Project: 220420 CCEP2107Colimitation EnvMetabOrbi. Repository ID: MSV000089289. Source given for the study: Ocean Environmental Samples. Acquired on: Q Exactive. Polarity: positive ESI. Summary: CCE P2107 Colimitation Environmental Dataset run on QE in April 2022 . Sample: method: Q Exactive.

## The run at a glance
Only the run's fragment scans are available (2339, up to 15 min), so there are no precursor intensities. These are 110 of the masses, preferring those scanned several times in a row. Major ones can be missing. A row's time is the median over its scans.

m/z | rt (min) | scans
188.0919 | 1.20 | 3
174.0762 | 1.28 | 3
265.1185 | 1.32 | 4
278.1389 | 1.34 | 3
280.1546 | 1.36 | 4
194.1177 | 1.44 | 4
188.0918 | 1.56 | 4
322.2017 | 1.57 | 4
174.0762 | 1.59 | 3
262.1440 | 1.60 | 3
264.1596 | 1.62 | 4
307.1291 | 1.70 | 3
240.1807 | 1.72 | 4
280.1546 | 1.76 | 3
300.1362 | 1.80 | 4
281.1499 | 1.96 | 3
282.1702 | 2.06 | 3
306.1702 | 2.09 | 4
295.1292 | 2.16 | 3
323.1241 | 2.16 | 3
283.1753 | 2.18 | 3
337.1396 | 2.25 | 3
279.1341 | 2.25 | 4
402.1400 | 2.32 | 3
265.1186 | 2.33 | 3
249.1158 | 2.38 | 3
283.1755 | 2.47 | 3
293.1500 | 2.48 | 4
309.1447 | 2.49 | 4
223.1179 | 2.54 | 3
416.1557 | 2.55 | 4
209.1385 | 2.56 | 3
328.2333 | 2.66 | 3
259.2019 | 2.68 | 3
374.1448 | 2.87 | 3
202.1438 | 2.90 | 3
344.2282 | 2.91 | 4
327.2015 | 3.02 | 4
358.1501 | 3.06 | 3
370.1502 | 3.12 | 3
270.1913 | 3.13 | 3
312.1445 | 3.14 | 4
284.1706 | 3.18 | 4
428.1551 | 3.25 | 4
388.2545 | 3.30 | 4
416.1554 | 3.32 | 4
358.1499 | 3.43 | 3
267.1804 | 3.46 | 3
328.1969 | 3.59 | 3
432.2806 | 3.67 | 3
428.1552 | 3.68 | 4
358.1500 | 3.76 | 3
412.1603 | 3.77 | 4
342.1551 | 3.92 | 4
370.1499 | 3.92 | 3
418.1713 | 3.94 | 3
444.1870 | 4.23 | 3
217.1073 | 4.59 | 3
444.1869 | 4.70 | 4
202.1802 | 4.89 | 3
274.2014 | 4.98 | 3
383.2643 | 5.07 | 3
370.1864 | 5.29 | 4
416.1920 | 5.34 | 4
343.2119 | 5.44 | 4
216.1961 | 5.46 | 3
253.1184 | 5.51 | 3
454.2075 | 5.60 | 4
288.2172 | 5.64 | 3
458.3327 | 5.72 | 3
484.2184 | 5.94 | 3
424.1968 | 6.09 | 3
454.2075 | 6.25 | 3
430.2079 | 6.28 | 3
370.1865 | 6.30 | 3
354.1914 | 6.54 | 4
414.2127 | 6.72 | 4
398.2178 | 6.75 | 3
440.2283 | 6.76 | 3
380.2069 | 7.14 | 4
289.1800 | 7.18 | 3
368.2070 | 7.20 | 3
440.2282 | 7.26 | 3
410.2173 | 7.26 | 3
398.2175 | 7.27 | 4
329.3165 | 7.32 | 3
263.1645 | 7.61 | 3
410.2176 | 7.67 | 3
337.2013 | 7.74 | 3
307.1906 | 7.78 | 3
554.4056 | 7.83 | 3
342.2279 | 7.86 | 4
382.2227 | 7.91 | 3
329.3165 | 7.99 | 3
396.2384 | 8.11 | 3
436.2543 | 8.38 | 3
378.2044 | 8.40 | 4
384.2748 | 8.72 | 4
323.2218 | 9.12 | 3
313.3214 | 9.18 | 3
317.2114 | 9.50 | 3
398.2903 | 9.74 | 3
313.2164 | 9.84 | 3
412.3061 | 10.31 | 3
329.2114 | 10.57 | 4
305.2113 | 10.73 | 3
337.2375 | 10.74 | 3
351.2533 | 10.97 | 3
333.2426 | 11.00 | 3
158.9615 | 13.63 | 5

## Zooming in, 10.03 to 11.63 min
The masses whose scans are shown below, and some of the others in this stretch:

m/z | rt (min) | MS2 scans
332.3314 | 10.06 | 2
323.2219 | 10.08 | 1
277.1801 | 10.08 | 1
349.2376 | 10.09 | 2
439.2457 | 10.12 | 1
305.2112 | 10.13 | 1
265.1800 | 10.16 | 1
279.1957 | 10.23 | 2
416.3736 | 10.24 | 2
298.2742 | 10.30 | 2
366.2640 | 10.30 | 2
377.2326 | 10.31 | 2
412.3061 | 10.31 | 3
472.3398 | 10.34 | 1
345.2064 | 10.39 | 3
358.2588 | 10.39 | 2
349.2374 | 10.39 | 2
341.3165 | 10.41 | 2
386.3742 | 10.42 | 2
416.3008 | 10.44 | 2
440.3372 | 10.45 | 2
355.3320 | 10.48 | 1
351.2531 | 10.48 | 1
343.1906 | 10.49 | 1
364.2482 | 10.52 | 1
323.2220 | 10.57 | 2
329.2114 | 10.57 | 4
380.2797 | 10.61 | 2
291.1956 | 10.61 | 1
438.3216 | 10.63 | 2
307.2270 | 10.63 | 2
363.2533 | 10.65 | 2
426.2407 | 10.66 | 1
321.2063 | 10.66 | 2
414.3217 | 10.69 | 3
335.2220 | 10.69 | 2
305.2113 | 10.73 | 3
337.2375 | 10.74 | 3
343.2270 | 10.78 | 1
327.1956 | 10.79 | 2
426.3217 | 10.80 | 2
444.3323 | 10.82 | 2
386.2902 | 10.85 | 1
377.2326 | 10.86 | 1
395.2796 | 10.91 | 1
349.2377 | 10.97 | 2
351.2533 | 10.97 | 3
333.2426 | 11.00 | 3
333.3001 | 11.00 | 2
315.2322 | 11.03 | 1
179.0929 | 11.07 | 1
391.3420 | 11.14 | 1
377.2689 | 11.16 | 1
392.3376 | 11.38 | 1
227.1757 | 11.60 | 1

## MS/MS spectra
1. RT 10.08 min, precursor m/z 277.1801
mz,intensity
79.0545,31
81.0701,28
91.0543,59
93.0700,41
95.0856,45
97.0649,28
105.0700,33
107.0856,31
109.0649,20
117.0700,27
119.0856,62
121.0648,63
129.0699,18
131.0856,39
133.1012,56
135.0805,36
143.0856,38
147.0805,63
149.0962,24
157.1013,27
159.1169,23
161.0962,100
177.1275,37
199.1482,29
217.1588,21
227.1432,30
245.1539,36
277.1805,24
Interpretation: Level 3: related to the [M+H]+ ion of 4-Androsten-11beta-ol-3,17-dione, CC12CC(O)C3C(CCC4=CC(=O)CCC43C)C1CCC2=O, with -C2H2 (-26.0157 Da). Ion C17H25O3+, neutral C17H24O3. The formula is firmer than the structure.
Fragment ions:
- 79.0545: C6H7+ (C11H18O3 lost)
- 81.0701: C6H9+ (C11H16O3 lost)
- 91.0543: C7H7+ (C10H18O3 lost)
- 93.0700: C7H9+ (C10H16O3 lost)
- 95.0856: C7H11+ (C10H14O3 lost)
- 97.0649: C6H9O+ (C11H16O2 lost)
- 105.0700: C8H9+ (C9H16O3 lost)
- 107.0856: C8H11+ (C9H14O3 lost)
- 109.0649: C7H9O+ (C10H16O2 lost)
- 117.0700: C9H9+ (C8H16O3 lost)
- 119.0856: C9H11+ (C8H14O3 lost)
- 121.0648: C8H9O+ (C9H16O2 lost)
- 129.0699: C10H9+ (C7H16O3 lost)
- 131.0856: C10H11+ (C7H14O3 lost)
- 135.0805: C9H11O+ (C8H14O2 lost)
- 143.0856: C11H11+ (C6H14O3 lost)
- 147.0805: C10H11O+ (C7H14O2 lost)
- 149.0962: C10H13O+ (C7H12O2 lost)
- 157.1013: C12H13+ (C5H12O3 lost)
- 159.1169: C12H15+ (C5H10O3 lost)
- 161.0962: C11H13O+ (C6H12O2 lost)
- 277.1805: C17H25O3+ (precursor)

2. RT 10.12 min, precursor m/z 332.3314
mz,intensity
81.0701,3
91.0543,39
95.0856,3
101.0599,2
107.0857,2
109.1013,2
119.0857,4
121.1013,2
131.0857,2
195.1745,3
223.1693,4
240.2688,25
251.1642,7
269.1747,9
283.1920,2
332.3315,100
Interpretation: [M]+ of C23H42N; probably Benzyl-dimethyl-tetradecylammonium, CCCCCCCCCCCCCC[N+](C)(C)Cc1ccccc1 or a near isomer. Confidence 0.86.
Possible structures for C23H42N [M]+ (probability):
- Benzyl-dimethyl-tetradecylammonium, CCCCCCCCCCCCCC[N+](C)(C)Cc1ccccc1, p=18%
- other, p=82%
Fragment ions:
- 81.0701: C6H9+
- 91.0543: C7H7+
- 95.0856: C7H11+
- 107.0857: C8H11+
- 109.1013: C8H13+
- 119.0857: C9H11+
- 121.1013: C9H13+
- 131.0857: C10H11+
- 240.2688: C16H34N+ (C7H8 lost)
- 332.3315: C23H42N+ (precursor)

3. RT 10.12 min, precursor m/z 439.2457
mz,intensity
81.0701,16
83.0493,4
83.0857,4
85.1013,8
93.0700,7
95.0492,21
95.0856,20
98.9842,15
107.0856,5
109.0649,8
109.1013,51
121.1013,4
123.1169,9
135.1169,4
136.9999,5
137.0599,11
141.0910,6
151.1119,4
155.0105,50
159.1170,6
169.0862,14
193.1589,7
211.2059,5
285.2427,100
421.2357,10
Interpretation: Ion formula C20H40O8P+; adduct and structure open. Confidence 0.97.
Fragment ions:
- 81.0701: C6H9+
- 83.0493: C5H7O+
- 83.0857: C6H11+
- 85.1013: C6H13+
- 93.0700: C7H9+
- 95.0492: C6H7O+
- 95.0856: C7H11+
- 98.9842: H4O4P+
- 107.0856: C8H11+
- 109.0649: C7H9O+
- 109.1013: C8H13+
- 121.1013: C9H13+
- 123.1169: C9H15+
- 135.1169: C10H15+
- 136.9999: C3H6O4P+
- 137.0599: C8H9O2+
- 141.0910: C8H13O2+
- 151.1119: C10H15O+
- 155.0105: C3H8O5P+
- 159.1170: C12H15+
- 169.0862: C9H13O3+
- 193.1589: C13H21O+
- 211.2059: C14H27O+
- 285.2427: C17H33O3+ (C3H7O5P lost)
- 421.2357: C20H38O7P+ (H2O lost)

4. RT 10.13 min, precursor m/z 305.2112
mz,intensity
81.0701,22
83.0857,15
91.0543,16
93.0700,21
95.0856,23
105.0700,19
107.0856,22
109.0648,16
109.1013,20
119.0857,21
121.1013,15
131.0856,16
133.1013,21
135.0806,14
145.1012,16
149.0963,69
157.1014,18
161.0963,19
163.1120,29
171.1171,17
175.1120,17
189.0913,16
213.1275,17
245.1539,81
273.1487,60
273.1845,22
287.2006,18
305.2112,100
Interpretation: Ion formula C19H29O3+; adduct and structure open. Confidence 1.00.
Fragment ions:
- 81.0701: C6H9+
- 83.0857: C6H11+
- 91.0543: C7H7+
- 93.0700: C7H9+
- 95.0856: C7H11+
- 105.0700: C8H9+
- 107.0856: C8H11+ (C11H18O3 lost)
- 109.0648: C7H9O+ (C12H20O2 lost)
- 109.1013: C8H13+ (C11H16O3 lost)
- 119.0857: C9H11+ (C10H18O3 lost)
- 121.1013: C9H13+ (C10H16O3 lost)
- 131.0856: C10H11+ (C9H18O3 lost)
- 135.0806: C9H11O+ (C10H18O2 lost)
- 145.1012: C11H13+ (C8H16O3 lost)
- 149.0963: C10H13O+ (C9H16O2 lost)
- 157.1014: C12H13+ (C7H16O3 lost)
- 161.0963: C11H13O+ (C8H16O2 lost)
- 163.1120: C11H15O+ (C8H14O2 lost)
- 171.1171: C13H15+ (C6H14O3 lost)
- 175.1120: C12H15O+ (C7H14O2 lost)
- 189.0913: C12H13O2+ (C7H16O lost)
- 245.1539: C16H21O2+ (C3H8O lost)
- 273.1845: C18H25O2+ (CH4O lost)
- 287.2006: C19H27O2+ (H2O lost)
- 305.2112: C19H29O3+ (precursor)

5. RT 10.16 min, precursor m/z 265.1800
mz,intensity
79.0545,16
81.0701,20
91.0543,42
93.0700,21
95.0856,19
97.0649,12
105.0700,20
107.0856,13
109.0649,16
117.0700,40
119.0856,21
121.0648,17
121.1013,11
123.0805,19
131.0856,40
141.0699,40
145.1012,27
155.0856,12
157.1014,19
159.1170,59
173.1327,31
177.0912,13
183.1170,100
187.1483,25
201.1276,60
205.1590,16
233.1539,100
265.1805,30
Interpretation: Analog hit: a known compound | COC(=O)C1=CC(O)C23OC1CC2(C)CCC(C(C)C)O3 | [M+H-2H2O]+ | delta +4.0313 | +H4. That gives C16H25O3+. Treat the relationship as a lead only.
Fragment ions:
- 79.0545: C6H7+ (C10H18O3 lost)
- 81.0701: C6H9+ (C10H16O3 lost)
- 91.0543: C7H7+ (C9H18O3 lost)
- 93.0700: C7H9+ (C9H16O3 lost)
- 95.0856: C7H11+ (C9H14O3 lost)
- 105.0700: C8H9+ (C8H16O3 lost)
- 107.0856: C8H11+ (C8H14O3 lost)
- 109.0649: C7H9O+ (C9H16O2 lost)
- 117.0700: C9H9+ (C7H16O3 lost)
- 119.0856: C9H11+ (C7H14O3 lost)
- 121.0648: C8H9O+ (C8H16O2 lost)
- 121.1013: C9H13+ (C7H12O3 lost)
- 123.0805: C8H11O+ (C8H14O2 lost)
- 131.0856: C10H11+ (C6H14O3 lost)
- 145.1012: C11H13+ (C5H12O3 lost)
- 159.1170: C12H15+ (C4H10O3 lost)
- 173.1327: C13H17+ (C3H8O3 lost)
- 177.0912: C11H13O2+ (C5H12O lost)
- 183.1170: C14H15+
- 187.1483: C14H19+ (C2H6O3 lost)
- 201.1276: C14H17O+
- 205.1590: C14H21O+ (C2H4O2 lost)
- 233.1539: C15H21O2+ (CH4O lost)
- 265.1805: C16H25O3+ (precursor)

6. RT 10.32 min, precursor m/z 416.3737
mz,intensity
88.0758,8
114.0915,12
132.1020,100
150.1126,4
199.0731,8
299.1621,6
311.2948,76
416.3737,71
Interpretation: Tentatively CCCCCCCCCCCCCCCCCC(=O)OCCN(CCO)CCO or a related isomer (C24H49NO4, [M+H]+). Confidence 0.63. Likely class: Fatty Acyls.
Fragment ions:
- 88.0758: C4H10NO+
- 114.0915: C6H12NO+
- 132.1020: C6H14NO2+
- 150.1126: C6H16NO3+
- 311.2948: C20H39O2+ (C4H11NO2 lost)
- 416.3737: C24H50NO4+ (precursor)

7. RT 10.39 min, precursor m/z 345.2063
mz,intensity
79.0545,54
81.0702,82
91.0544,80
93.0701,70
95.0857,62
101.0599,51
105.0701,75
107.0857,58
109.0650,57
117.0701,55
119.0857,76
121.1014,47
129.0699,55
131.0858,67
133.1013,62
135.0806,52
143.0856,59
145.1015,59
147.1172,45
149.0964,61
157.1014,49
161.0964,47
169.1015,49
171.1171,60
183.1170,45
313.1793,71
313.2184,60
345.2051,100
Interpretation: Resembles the [M+H]+ spectrum of 9-hydroxy-1,4a-dimethyl-7-propan-2-yl-2,3,4,9,10,10a-hexahydrophenanthrene-1-carboxylic acid (CC(C)c1ccc2c(c1)C(O)CC1C(C)(C(=O)O)CCCC21C, m/z 317.2111); the precursor differs by +CO. Likely C21H28O4, observed as [M+H]+. The formula is firmer than the structure.
Fragment ions:
- 79.0545: C6H7+
- 81.0702: C6H9+
- 91.0544: C7H7+
- 93.0701: C7H9+
- 95.0857: C7H11+
- 105.0701: C8H9+
- 107.0857: C8H11+
- 109.0650: C7H9O+
- 117.0701: C9H9+
- 119.0857: C9H11+
- 121.1014: C9H13+
- 129.0699: C10H9+
- 131.0858: C10H11+
- 135.0806: C9H11O+
- 143.0856: C11H11+
- 145.1015: C11H13+
- 147.1172: C11H15+ (C10H14O4 lost)
- 149.0964: C10H13O+ (C11H16O3 lost)
- 157.1014: C12H13+ (C9H16O4 lost)
- 161.0964: C11H13O+ (C10H16O3 lost)
- 169.1015: C13H13+ (C8H16O4 lost)
- 171.1171: C13H15+ (C8H14O4 lost)
- 183.1170: C14H15+ (C7H14O4 lost)
- 345.2051: C21H29O4+ (precursor)

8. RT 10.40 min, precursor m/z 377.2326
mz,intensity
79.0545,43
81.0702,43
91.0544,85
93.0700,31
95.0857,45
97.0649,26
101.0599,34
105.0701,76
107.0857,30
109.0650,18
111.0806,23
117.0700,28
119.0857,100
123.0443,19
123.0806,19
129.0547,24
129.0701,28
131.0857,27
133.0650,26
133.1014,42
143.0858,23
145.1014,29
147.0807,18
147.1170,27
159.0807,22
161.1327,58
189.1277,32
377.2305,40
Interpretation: Likely formula C22H32O5 ([M+H]+, ion C22H33O5+). Confidence 0.83.
Fragment ions:
- 79.0545: C6H7+
- 81.0702: C6H9+
- 91.0544: C7H7+
- 93.0700: C7H9+
- 95.0857: C7H11+
- 97.0649: C6H9O+
- 101.0599: C5H9O2+
- 105.0701: C8H9+
- 107.0857: C8H11+
- 109.0650: C7H9O+
- 111.0806: C7H11O+
- 117.0700: C9H9+
- 119.0857: C9H11+
- 123.0443: C7H7O2+
- 123.0806: C8H11O+
- 129.0547: C6H9O3+
- 129.0701: C10H9+
- 131.0857: C10H11+
- 133.0650: C9H9O+
- 143.0858: C11H11+
- 145.1014: C11H13+
- 147.0807: C10H11O+
- 147.1170: C11H15+
- 159.0807: C11H11O+
- 161.1327: C12H17+
- 189.1277: C13H17O+ (C9H16O4 lost)
- 377.2305: C22H33O5+ (precursor)

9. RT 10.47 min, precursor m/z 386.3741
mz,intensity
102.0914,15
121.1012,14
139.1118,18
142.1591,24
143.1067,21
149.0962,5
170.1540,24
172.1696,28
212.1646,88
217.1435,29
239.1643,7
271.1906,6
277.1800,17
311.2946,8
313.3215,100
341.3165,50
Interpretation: Tentative composition C22H48N3O2+. This scan alone may not settle the call. Confidence 0.84.
Fragment ions:
- 102.0914: C5H12NO+
- 121.1012: C9H13+
- 139.1118: C9H15O+
- 142.1591: C9H20N+
- 143.1067: C8H15O2+
- 149.0962: C10H13O+
- 170.1540: C10H20NO+
- 172.1696: C10H22NO+
- 212.1646: C12H22NO2+
- 311.2946: C20H39O2+ (C2H9N3 lost)
- 313.3215: C19H41N2O+ (C3H7NO lost)
- 341.3165: C20H41N2O2+ (C2H7N lost)

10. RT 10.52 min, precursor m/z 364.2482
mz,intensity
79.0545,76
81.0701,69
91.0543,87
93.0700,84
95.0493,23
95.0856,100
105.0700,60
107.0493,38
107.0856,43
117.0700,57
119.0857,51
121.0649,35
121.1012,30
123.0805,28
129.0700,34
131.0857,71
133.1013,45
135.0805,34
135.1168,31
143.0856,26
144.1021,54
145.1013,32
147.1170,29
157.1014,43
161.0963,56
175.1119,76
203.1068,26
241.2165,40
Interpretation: Ion formula C21H34NO4+; adduct and structure open. Confidence 0.97.
Fragment ions:
- 79.0545: C6H7+
- 81.0701: C6H9+
- 91.0543: C7H7+
- 93.0700: C7H9+
- 95.0493: C6H7O+
- 95.0856: C7H11+
- 105.0700: C8H9+
- 107.0493: C7H7O+
- 107.0856: C8H11+
- 117.0700: C9H9+
- 119.0857: C9H11+
- 121.0649: C8H9O+
- 121.1012: C9H13+
- 123.0805: C8H11O+
- 129.0700: C10H9+
- 131.0857: C10H11+
- 135.0805: C9H11O+
- 135.1168: C10H15+
- 143.0856: C11H11+
- 145.1013: C11H13+
- 147.1170: C11H15+
- 157.1014: C12H13+
- 161.0963: C11H13O+
- 175.1119: C12H15O+ (C9H19NO3 lost)
- 203.1068: C13H15O2+ (C8H19NO2 lost)
- 241.2165: C15H29O2+ (C6H5NO2 lost)

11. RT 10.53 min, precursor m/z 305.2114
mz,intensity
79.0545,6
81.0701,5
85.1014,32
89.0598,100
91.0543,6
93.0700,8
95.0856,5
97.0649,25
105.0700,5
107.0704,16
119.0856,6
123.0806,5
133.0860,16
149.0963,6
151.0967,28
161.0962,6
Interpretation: Likely formula C19H28O3 ([M+H]+, ion C19H29O3+). Confidence 0.75.
Fragment ions:
- 79.0545: C6H7+
- 81.0701: C6H9+
- 85.1014: C6H13+
- 91.0543: C7H7+
- 93.0700: C7H9+
- 95.0856: C7H11+
- 97.0649: C6H9O+
- 105.0700: C8H9+
- 107.0704: C4H11O3+ (C15H18 lost)
- 119.0856: C9H11+ (C10H18O3 lost)
- 123.0806: C8H11O+ (C11H18O2 lost)
- 149.0963: C10H13O+ (C9H16O2 lost)
- 161.0962: C11H13O+ (C8H16O2 lost)

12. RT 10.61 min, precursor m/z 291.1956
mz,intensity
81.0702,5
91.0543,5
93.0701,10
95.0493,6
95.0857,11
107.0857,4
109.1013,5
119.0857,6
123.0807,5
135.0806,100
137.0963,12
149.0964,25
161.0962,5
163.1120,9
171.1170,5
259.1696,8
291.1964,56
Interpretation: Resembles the [M+H-H2O]+ spectrum of FA 18:3;O (m/z 277.2162); the precursor differs by +O -H2. That gives C18H27O3+. The link is tentative.
Fragment ions:
- 81.0702: C6H9+
- 91.0543: C7H7+
- 93.0701: C7H9+ (C11H18O3 lost)
- 95.0493: C6H7O+ (C12H20O2 lost)
- 95.0857: C7H11+ (C11H16O3 lost)
- 107.0857: C8H11+ (C10H16O3 lost)
- 109.1013: C8H13+ (C10H14O3 lost)
- 119.0857: C9H11+ (C9H16O3 lost)
- 123.0807: C8H11O+ (C10H16O2 lost)
- 135.0806: C9H11O+ (C9H16O2 lost)
- 137.0963: C9H13O+ (C9H14O2 lost)
- 149.0964: C10H13O+ (C8H14O2 lost)
- 161.0962: C11H13O+ (C7H14O2 lost)
- 163.1120: C11H15O+ (C7H12O2 lost)
- 171.1170: C13H15+ (C5H12O3 lost)
- 291.1964: C18H27O3+ (precursor)

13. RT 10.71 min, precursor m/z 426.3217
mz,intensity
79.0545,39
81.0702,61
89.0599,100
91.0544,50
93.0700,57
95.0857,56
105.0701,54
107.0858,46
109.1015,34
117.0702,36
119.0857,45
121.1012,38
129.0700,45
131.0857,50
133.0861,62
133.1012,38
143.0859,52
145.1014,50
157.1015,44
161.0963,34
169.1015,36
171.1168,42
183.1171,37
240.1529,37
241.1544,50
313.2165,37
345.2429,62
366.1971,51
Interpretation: Tentatively CCCCCC(C=CC1C(OCC)CC(=O)C1CC=CCCCC(=O)O)OCC or a related isomer (C24H40O5, [M+NH4]+). Confidence 0.51.
Fragment ions:
- 79.0545: C6H7+
- 81.0702: C6H9+
- 91.0544: C7H7+
- 93.0700: C7H9+
- 95.0857: C7H11+
- 105.0701: C8H9+
- 107.0858: C8H11+
- 109.1015: C8H13+
- 117.0702: C9H9+
- 119.0857: C9H11+
- 121.1012: C9H13+
- 129.0700: C10H9+
- 131.0857: C10H11+
- 143.0859: C11H11+
- 145.1014: C11H13+
- 157.1015: C12H13+
- 161.0963: C11H13O+
- 169.1015: C13H13+
- 171.1168: C13H15+
- 183.1171: C14H15+
- 313.2165: C21H29O2+
- 345.2429: C22H33O3+

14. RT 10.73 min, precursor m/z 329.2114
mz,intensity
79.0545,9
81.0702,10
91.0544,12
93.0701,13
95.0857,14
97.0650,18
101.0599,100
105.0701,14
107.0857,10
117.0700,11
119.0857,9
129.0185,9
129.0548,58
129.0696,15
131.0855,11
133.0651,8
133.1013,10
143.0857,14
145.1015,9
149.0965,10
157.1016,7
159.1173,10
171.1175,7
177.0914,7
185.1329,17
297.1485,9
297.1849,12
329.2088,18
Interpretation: Tentatively the lipid FA 20:7;O methyl ester (C21H28O3, [M+H]+). Confidence 0.55.
Fragment ions:
- 79.0545: C6H7+
- 81.0702: C6H9+
- 91.0544: C7H7+
- 93.0701: C7H9+
- 95.0857: C7H11+
- 97.0650: C6H9O+
- 101.0599: C5H9O2+
- 105.0701: C8H9+
- 107.0857: C8H11+
- 117.0700: C9H9+
- 119.0857: C9H11+
- 129.0548: C6H9O3+
- 129.0696: C10H9+
- 131.0855: C10H11+ (C11H18O3 lost)
- 133.0651: C9H9O+ (C12H20O2 lost)
- 143.0857: C11H11+ (C10H18O3 lost)
- 145.1015: C11H13+ (C10H16O3 lost)
- 149.0965: C10H13O+ (C11H16O2 lost)
- 157.1016: C12H13+ (C9H16O3 lost)
- 159.1173: C12H15+ (C9H14O3 lost)
- 171.1175: C13H15+ (C8H14O3 lost)
- 177.0914: C11H13O2+ (C10H16O lost)
- 185.1329: C14H17+ (C7H12O3 lost)
- 297.1849: C20H25O2+ (CH4O lost)
- 329.2088: C21H29O3+ (precursor)

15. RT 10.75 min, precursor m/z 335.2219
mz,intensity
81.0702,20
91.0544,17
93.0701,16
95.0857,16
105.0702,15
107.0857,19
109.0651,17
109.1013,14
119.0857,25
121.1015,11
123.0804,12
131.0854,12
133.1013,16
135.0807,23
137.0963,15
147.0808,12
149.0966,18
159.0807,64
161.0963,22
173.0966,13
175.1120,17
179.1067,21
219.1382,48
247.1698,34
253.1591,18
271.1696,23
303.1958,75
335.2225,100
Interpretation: Ion formula C20H31O4+; adduct and structure open. This scan alone may not settle the call. Confidence 0.98.
Fragment ions:
- 81.0702: C6H9+
- 91.0544: C7H7+
- 93.0701: C7H9+
- 95.0857: C7H11+
- 105.0702: C8H9+
- 107.0857: C8H11+
- 109.0651: C7H9O+
- 109.1013: C8H13+
- 119.0857: C9H11+
- 121.1015: C9H13+
- 123.0804: C8H11O+
- 131.0854: C10H11+
- 135.0807: C9H11O+
- 137.0963: C9H13O+ (C11H18O3 lost)
- 147.0808: C10H11O+ (C10H20O3 lost)
- 149.0966: C10H13O+ (C10H18O3 lost)
- 159.0807: C11H11O+ (C9H20O3 lost)
- 161.0963: C11H13O+ (C9H18O3 lost)
- 173.0966: C12H13O+ (C8H18O3 lost)
- 175.1120: C12H15O+ (C8H16O3 lost)
- 179.1067: C11H15O2+ (C9H16O2 lost)
- 219.1382: C14H19O2+ (C6H12O2 lost)
- 247.1698: C16H23O2+ (C4H8O2 lost)
- 253.1591: C18H21O+
- 271.1696: C18H23O2+
- 303.1958: C19H27O3+ (CH4O lost)
- 335.2225: C20H31O4+ (precursor)

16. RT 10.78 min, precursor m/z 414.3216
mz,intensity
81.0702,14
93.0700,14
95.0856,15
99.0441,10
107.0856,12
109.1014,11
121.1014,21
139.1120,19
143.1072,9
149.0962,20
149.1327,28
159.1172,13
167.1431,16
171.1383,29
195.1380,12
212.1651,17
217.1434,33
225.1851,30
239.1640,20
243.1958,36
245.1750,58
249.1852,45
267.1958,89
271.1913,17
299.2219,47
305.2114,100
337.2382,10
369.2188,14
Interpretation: Tentative composition C23H44NO5+. Confidence 0.75.
Fragment ions:
- 81.0702: C6H9+
- 93.0700: C7H9+
- 95.0856: C7H11+
- 99.0441: C5H7O2+
- 107.0856: C8H11+
- 109.1014: C8H13+
- 121.1014: C9H13+
- 139.1120: C9H15O+
- 143.1072: C8H15O2+
- 149.0962: C10H13O+
- 149.1327: C11H17+
- 159.1172: C12H15+
- 167.1431: C11H19O+
- 171.1383: C10H19O2+
- 195.1380: C12H19O2+
- 212.1651: C12H22NO2+
- 217.1434: C11H21O4+ (C12H23NO lost)
- 225.1851: C14H25O2+ (C9H19NO3 lost)
- 239.1640: C14H23O3+ (C9H21NO2 lost)
- 243.1958: C14H27O3+ (C9H17NO2 lost)
- 245.1750: C13H25O4+ (C10H19NO lost)
- 267.1958: C16H27O3+ (C7H17NO2 lost)
- 271.1913: C15H27O4+ (C8H17NO lost)
- 299.2219: C17H31O4+ (C6H13NO lost)
- 337.2382: C20H33O4+

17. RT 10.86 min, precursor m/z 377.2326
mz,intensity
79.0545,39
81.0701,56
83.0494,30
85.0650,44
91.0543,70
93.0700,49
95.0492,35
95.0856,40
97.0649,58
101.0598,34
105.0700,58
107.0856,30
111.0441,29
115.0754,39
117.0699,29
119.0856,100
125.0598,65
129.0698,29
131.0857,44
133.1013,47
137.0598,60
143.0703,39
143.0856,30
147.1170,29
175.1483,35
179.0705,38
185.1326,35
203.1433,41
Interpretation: Ion formula C22H33O5+; adduct and structure open. Confidence 1.00.
Fragment ions:
- 79.0545: C6H7+
- 81.0701: C6H9+
- 83.0494: C5H7O+
- 85.0650: C5H9O+
- 91.0543: C7H7+
- 93.0700: C7H9+
- 95.0492: C6H7O+
- 95.0856: C7H11+
- 97.0649: C6H9O+
- 101.0598: C5H9O2+
- 105.0700: C8H9+
- 107.0856: C8H11+
- 111.0441: C6H7O2+
- 115.0754: C6H11O2+
- 117.0699: C9H9+
- 119.0856: C9H11+
- 125.0598: C7H9O2+
- 129.0698: C10H9+
- 131.0857: C10H11+
- 137.0598: C8H9O2+
- 143.0703: C7H11O3+
- 143.0856: C11H11+
- 147.1170: C11H15+
- 175.1483: C13H19+
- 179.0705: C10H11O3+ (C12H22O2 lost)
- 185.1326: C14H17+ (C8H16O5 lost)
- 203.1433: C14H19O+ (C8H14O4 lost)

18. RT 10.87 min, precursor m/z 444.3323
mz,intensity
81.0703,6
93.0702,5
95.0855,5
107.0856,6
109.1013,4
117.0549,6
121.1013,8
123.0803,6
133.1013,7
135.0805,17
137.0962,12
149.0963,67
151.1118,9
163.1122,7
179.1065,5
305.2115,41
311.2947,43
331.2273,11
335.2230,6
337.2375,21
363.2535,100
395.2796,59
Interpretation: Likely formula C24H42O6 ([M+NH4]+, ion C24H46NO6+). Confidence 0.84.
Fragment ions:
- 81.0703: C6H9+
- 93.0702: C7H9+
- 95.0855: C7H11+
- 107.0856: C8H11+
- 109.1013: C8H13+
- 117.0549: C5H9O3+
- 121.1013: C9H13+
- 123.0803: C8H11O+
- 135.0805: C9H11O+
- 137.0962: C9H13O+
- 149.0963: C10H13O+
- 151.1118: C10H15O+
- 163.1122: C11H15O+
- 179.1065: C11H15O2+
- 311.2947: C20H39O2+ (C4H7NO4 lost)
- 331.2273: C21H31O3+
- 363.2535: C22H35O4+
- 395.2796: C23H39O5+

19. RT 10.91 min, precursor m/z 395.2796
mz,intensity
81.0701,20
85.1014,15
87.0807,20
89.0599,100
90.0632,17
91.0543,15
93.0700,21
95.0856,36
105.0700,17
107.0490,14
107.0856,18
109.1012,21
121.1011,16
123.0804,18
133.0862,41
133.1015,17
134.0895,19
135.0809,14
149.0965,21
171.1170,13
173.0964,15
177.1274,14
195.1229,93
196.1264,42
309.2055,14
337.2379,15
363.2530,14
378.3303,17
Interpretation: Likely formula C23H38O5 ([M+H]+, ion C23H39O5+). Confidence 0.90.
Fragment ions:
- 81.0701: C6H9+
- 85.1014: C6H13+
- 87.0807: C5H11O+
- 91.0543: C7H7+
- 93.0700: C7H9+
- 95.0856: C7H11+
- 105.0700: C8H9+
- 107.0490: C7H7O+
- 107.0856: C8H11+
- 109.1012: C8H13+
- 121.1011: C9H13+
- 123.0804: C8H11O+
- 135.0809: C9H11O+
- 149.0965: C10H13O+
- 171.1170: C13H15+
- 173.0964: C12H13O+
- 177.1274: C12H17O+
- 195.1229: C8H19O5+
- 309.2055: C18H29O4+ (C5H10O lost)
- 337.2379: C20H33O4+ (C3H6O lost)
- 363.2530: C22H35O4+ (CH4O lost)

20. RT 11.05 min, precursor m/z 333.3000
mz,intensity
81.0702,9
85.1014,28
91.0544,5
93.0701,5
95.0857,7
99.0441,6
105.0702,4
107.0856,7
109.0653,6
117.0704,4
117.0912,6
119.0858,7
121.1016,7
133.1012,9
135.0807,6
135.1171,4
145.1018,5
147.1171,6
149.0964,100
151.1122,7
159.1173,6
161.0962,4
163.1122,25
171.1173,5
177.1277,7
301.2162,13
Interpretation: Likely formula C19H40O4 ([M+H]+, ion C19H41O4+).

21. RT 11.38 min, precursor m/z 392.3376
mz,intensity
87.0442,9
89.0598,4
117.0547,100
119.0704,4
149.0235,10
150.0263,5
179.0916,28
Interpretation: Likely formula C21H42O5 ([M+NH4]+, ion C21H46NO5+). Confidence 0.86.
Possible structures for C21H42O5 [M+NH4]+ (probability):
- CCCCCCCCCCCCCCOCCOCCOCC(=O)OC (in silico), p=17%
- other, p=83%
Fragment ions:
- 87.0442: C4H7O2+
- 117.0547: C5H9O3+
- 119.0704: C5H11O3+
- 179.0916: C7H15O5+

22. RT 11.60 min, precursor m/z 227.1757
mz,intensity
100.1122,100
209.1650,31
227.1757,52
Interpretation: Tentatively 1,8-diazacyclotetradecane-2,7-dione, O=C1CCCCC(=O)NCCCCCCN1 (C12H22N2O2, [M+H]+). Confidence 0.65.
Possible structures for C12H22N2O2 [M+H]+ (probability):
- 1,8-diazacyclotetradecane-2,7-dione, O=C1CCCCC(=O)NCCCCCCN1, p=65%
- other, p=35%
Fragment ions:
- 100.1122: C6H14N+ (C6H9NO2 lost)
- 209.1650: C12H21N2O+ (H2O lost)
- 227.1757: C12H23N2O2+ (precursor)

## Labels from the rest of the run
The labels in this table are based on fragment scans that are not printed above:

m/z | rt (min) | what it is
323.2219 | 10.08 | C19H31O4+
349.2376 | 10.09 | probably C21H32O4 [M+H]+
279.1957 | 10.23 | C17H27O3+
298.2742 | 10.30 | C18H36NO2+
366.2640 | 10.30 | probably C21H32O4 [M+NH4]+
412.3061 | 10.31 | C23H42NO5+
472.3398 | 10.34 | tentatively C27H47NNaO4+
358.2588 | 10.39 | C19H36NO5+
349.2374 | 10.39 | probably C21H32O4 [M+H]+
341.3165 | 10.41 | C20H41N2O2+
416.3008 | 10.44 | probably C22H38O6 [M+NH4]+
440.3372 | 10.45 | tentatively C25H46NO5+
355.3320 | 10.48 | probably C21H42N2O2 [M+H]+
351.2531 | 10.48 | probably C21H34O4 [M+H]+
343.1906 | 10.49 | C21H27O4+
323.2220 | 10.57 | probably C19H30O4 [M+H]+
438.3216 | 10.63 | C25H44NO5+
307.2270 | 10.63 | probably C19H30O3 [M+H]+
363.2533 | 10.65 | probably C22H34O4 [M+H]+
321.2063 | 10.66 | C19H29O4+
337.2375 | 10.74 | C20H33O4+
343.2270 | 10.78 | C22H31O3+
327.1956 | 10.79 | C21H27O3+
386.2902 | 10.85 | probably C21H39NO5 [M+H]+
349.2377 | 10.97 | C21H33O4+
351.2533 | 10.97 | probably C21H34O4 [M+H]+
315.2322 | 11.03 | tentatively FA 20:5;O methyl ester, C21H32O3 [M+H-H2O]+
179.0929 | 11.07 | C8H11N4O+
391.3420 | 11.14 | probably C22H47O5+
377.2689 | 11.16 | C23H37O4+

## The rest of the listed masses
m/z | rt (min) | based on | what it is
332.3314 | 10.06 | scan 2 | likely Benzyl-dimethyl-tetradecylammonium or an isomer, C23H42N [M]+, usually a lab contaminant
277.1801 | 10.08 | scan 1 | probably C17H24O3 [M+H]+
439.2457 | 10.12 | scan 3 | C20H40O8P+
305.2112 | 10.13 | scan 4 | C19H29O3+
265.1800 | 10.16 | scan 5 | C16H25O3+
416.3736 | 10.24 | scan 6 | tentatively CCCCCCCCCCCCCCCCCC(=O)OCCN(CCO)CCO or an isomer, C24H49NO4 [M+H]+, usually a lab contaminant
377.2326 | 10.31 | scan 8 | probably C22H32O5 [M+H]+
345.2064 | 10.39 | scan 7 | probably C21H28O4 [M+H]+
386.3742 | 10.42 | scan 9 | tentatively C22H48N3O2+
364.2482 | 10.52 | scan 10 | C21H34NO4+
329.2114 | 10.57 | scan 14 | tentatively FA 20:7;O methyl ester, C21H28O3 [M+H]+
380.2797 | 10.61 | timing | probably [M+NH4]+ of the molecule that gives 363.2533 (C22H34O4)
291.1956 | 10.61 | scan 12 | C18H27O3+
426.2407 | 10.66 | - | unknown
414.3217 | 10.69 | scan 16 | tentatively C23H44NO5+
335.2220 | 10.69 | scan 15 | probably C20H31O4+
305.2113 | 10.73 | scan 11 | probably C19H28O3 [M+H]+
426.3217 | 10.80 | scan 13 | tentatively CCCCCC(C=CC1C(OCC)CC(=O)C1CC=CCCCC(=O)O)OCC or an isomer, C24H40O5 [M+NH4]+
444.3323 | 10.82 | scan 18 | probably C24H42O6 [M+NH4]+
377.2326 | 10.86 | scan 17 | C22H33O5+
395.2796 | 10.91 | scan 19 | probably C23H38O5 [M+H]+
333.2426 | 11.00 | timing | probably [M+H]+ of the molecule that gives 315.2322 (tentatively FA 20:5;O methyl ester)
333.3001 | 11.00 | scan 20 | probably C19H40O4 [M+H]+
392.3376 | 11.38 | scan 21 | probably C21H42O5 [M+NH4]+
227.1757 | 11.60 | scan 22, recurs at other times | tentatively 1,8-diazacyclotetradecane-2,7-dione, C12H22N2O2 [M+H]+, usually a lab contaminant (perhaps background, or a peak's tail)

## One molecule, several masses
- At 10.65 min, 2 masses probably come from one molecule, C22H34O4: 363.2533 [M+H]+ and 380.2797 [M+NH4]+.
- At 11.03 min, 2 masses probably come from one molecule, tentatively FA 20:5;O methyl ester (C21H32O3): 315.2322 [M+H-H2O]+ and 333.2426 [M+H]+.